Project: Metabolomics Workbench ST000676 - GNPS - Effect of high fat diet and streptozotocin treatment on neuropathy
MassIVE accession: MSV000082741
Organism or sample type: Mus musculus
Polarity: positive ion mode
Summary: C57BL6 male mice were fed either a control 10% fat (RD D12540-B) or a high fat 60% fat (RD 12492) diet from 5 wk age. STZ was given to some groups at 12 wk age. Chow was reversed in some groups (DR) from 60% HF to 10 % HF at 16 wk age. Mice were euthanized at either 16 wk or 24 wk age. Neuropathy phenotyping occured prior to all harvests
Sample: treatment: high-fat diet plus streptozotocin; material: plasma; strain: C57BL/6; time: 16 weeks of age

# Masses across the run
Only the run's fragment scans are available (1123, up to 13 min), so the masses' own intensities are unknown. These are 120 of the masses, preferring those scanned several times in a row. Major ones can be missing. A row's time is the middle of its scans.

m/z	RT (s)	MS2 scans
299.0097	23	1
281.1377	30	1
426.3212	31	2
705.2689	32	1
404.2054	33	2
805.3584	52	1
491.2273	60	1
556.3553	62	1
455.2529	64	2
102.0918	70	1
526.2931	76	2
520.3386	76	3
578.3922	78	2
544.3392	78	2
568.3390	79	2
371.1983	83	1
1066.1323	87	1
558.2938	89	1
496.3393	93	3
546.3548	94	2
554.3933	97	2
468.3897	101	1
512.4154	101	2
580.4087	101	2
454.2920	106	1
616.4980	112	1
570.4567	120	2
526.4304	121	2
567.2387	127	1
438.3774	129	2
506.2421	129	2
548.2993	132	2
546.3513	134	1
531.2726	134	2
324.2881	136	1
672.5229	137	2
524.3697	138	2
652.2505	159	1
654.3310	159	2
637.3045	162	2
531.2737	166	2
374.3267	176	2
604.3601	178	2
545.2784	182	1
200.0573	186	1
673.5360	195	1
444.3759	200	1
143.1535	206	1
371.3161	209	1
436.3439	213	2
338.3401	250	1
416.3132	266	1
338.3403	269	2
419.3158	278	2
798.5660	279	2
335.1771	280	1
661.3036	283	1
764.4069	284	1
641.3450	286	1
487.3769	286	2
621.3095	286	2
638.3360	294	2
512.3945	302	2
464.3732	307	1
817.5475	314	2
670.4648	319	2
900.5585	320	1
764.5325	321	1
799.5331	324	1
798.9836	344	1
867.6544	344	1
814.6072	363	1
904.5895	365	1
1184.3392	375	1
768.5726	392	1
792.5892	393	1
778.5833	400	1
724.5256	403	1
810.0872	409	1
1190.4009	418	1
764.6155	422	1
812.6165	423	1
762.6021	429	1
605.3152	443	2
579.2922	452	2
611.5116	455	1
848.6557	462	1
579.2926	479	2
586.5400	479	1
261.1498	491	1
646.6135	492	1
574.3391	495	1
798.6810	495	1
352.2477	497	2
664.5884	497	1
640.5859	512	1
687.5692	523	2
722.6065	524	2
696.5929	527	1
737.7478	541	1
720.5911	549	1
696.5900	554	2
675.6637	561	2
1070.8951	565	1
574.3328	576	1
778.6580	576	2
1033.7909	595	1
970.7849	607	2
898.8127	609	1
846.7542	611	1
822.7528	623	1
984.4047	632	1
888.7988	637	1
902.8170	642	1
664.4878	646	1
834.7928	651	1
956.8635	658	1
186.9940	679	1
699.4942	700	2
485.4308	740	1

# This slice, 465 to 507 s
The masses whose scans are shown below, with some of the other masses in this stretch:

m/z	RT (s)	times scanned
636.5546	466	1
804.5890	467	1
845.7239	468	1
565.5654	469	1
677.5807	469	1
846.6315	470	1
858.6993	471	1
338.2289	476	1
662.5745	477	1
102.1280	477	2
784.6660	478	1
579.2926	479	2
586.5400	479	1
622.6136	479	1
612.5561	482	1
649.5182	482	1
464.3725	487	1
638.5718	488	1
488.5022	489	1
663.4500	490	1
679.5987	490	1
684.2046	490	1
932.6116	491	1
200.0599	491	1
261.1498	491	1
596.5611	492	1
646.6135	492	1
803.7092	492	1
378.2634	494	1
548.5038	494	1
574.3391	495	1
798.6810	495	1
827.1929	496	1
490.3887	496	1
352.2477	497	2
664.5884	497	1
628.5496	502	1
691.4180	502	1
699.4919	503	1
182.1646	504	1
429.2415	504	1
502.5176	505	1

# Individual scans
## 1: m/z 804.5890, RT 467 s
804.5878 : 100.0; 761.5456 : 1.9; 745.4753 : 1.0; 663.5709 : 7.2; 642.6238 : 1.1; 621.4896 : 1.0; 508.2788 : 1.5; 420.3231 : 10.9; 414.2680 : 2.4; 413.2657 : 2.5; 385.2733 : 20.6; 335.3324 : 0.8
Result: Likely the lipid PE O-42:7 (C47H82NO7P, [M+H]+).
Peak assignments:
335.3324 C23H43O+
508.2788 C27H43NO6P+
663.5709 C45H75O3+
761.5456 C45H78O7P+ (loss of C2H5N)
804.5878 precursor

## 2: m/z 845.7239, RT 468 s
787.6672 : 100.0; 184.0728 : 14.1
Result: A weak lead: HexCer 42:1;O3, C48H93NO9, [M+NH4]+. This scan alone may not settle the call.
Peak assignments:
787.6672 C46H91O9+ (loss of C2H6N2)

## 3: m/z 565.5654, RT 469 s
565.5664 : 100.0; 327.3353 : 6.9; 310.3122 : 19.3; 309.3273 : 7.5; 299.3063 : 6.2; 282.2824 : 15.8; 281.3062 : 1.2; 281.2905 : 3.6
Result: Likely N-[2-(hexadecanoylamino)ethyl]octadecanamide, CCCCCCCCCCCCCCCCCC(=O)NCCNC(=O)CCCCCCCCCCCCCCC or a close isomer (C36H72N2O2, [M+H]+). Class: Fatty Acyls.
Peak assignments:
299.3063 C18H39N2O+
309.3273 C20H41N2+
310.3122 C20H40NO+
327.3353 C20H43N2O+
565.5664 precursor

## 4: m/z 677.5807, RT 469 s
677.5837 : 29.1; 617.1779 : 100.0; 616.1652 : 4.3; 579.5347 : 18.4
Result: The ion is C41H77N2O5+. Another ion of the same compound would help confirm this. Some main peaks are unassigned, so the spectrum may be mixed.

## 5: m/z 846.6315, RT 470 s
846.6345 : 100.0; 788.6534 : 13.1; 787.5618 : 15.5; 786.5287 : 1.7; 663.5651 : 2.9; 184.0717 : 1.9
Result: Ion C48H90NNaO7P+, likely [M+Na]+ of C48H90NO7P; structure open. Class: Glycerophospholipids.
Peak assignments:
787.5618 C45H81NaO7P+ (loss of C3H9N)
846.6345 precursor

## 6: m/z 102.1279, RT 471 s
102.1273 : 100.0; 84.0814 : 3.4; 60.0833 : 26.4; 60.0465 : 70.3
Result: Ion formula probably C6H16N+.

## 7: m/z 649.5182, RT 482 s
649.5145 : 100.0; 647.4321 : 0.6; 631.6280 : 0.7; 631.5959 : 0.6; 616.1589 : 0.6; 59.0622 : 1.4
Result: The ion is C41H70NaO4+. Another ion of the same compound would help confirm this.

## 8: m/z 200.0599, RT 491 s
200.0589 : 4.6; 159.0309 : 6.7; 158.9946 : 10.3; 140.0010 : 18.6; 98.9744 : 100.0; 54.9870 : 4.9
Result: Probably not a sample metabolite as such: calcium adduct ion, CaC7H14NO3+.

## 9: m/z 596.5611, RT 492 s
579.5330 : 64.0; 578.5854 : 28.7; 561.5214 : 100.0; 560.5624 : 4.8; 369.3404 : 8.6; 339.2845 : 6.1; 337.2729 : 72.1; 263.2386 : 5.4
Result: Ion formula probably C37H74NO4+.
Peak assignments:
263.2386 C18H31O+
561.5214 C37H69O3+ (loss of H2O + NH3)
579.5330 C37H71O4+ (loss of NH3)

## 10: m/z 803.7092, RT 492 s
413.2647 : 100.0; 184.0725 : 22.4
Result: Ion formula probably C46H95N2O8+. Another ion of the same compound would help confirm this.

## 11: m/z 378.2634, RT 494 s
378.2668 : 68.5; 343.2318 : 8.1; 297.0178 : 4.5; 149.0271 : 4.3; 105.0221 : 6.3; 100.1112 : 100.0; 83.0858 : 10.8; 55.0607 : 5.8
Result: Ion C22H36NO4+, likely [M+H]+ of C22H35NO4; structure open. Class: Benzene and substituted derivatives. This scan alone may not settle the call.
Peak assignments:
83.0858 C6H11+
100.1112 C6H14N+
378.2668 precursor
Candidates for C22H35NO4 [M+H]+, with the chance of each:
CCCCCCCCOC(=O)c1ccccc1C(=O)OCCN(CC)CC: 0.11
none of these: 0.89

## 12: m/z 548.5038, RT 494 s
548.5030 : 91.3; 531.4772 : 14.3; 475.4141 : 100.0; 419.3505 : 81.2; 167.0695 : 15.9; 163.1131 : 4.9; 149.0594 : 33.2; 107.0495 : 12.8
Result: Likely Irganox 1076, CCCCCCCCCCCCCCCCCCOC(=O)CCc1cc(C(C)(C)C)c(O)c(C(C)(C)C)c1 or a close isomer (C35H62O3, [M+NH4]+). Class: Fatty Acyls.
Peak assignments:
107.0495 C7H7O+
149.0594 C9H9O2+
167.0695 C9H11O3+
419.3505 C27H47O3+
475.4141 C31H55O3+ (loss of C4H11N)
531.4772 C35H63O3+ (loss of NH3)
548.5030 precursor

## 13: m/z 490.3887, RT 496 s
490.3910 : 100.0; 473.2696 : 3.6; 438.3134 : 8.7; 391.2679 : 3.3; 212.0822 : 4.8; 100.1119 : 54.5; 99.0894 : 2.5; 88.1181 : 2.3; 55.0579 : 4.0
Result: The ion is C30H52NO4+. Class: Steroids and steroid derivatives. This scan alone may not settle the call.
Peak assignments:
100.1119 C6H14N+
490.3910 precursor

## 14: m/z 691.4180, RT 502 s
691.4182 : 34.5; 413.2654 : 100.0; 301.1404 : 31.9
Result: The ion is C40H60NaO8+. This scan alone may not settle the call.
Peak assignments:
301.1404 C16H22NaO4+
691.4182 precursor

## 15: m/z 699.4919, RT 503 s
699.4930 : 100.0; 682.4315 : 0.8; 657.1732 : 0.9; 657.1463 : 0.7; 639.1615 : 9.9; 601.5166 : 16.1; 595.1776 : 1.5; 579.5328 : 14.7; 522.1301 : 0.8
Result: Ion C37H73NaO8P+, likely [M+Na]+ of C37H73O8P; structure open. Class: Glycerophospholipids.
Peak assignments:
579.5328 C35H72NaO4+
601.5166 C37H70NaO4+ (loss of H3PO4)
699.4930 precursor

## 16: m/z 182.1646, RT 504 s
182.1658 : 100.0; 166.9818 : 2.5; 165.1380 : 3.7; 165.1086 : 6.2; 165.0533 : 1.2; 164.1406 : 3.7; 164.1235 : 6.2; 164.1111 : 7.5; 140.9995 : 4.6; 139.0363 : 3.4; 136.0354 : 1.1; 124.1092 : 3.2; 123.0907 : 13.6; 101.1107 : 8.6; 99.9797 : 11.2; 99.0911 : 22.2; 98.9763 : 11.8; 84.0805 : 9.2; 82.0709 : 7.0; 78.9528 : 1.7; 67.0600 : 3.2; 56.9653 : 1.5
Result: Ion formula probably C10H20N3+. This spectrum alone may not be enough to confirm it.

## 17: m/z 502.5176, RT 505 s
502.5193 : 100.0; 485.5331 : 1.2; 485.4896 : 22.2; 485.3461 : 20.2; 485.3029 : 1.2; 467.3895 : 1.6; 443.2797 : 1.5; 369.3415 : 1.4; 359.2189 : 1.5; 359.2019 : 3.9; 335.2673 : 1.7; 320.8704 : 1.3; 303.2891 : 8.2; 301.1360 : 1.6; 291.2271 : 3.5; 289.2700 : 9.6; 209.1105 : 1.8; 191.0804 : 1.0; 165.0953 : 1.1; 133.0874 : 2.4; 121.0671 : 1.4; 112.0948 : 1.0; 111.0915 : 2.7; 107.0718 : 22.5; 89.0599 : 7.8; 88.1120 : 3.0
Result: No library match. No confident formula. Precursor loses NH3 to 485.4896. Low-mass fragments fit 111.0915 C6H11N2+, 89.0599 C4H9O2+, 88.1120 C5H14N+.

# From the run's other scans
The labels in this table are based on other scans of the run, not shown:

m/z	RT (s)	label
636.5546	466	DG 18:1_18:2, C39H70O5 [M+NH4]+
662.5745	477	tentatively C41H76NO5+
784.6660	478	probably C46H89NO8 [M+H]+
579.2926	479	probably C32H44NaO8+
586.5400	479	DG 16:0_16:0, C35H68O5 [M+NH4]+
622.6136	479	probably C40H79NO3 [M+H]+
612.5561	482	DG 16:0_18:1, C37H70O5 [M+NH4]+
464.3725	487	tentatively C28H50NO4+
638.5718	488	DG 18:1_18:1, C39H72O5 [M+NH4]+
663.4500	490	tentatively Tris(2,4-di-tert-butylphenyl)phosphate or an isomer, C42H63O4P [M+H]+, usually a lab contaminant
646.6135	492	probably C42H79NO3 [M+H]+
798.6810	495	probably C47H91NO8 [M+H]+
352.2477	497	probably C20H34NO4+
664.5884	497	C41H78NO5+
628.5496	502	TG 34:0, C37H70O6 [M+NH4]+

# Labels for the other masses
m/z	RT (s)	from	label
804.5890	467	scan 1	likely PE O-42:7, C47H82NO7P [M+H]+
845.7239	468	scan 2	tentatively HexCer 42:1;O3, C48H93NO9 [M+NH4]+
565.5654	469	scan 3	likely N-[2-(hexadecanoylamino)ethyl]octadecanamide or an isomer, C36H72N2O2 [M+H]+, usually a lab contaminant
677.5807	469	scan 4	probably C41H77N2O5+ (the spectrum may be mixed)
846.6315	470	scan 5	probably C48H90NO7P [M+Na]+
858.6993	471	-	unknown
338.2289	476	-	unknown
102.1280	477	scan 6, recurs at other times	tentatively C6H16N+ (perhaps background, or a peak's tail)
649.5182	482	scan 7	probably C41H70NaO4+
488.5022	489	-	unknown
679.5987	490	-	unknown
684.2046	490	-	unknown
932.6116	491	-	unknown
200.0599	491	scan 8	probably a calcium adduct ion
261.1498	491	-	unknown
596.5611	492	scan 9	tentatively C37H74NO4+
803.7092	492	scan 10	tentatively C46H95N2O8+
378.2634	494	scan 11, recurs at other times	probably C22H35NO4 [M+H]+ (perhaps background, or a peak's tail)
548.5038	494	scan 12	likely Irganox 1076 or an isomer, C35H62O3 [M+NH4]+, usually a lab contaminant
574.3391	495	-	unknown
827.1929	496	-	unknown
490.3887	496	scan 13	probably C30H52NO4+
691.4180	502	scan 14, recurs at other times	probably C40H60NaO8+ (perhaps background, or a peak's tail)
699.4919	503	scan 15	probably C37H73O8P [M+Na]+
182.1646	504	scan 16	tentatively C10H20N3+
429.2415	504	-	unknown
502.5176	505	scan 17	unknown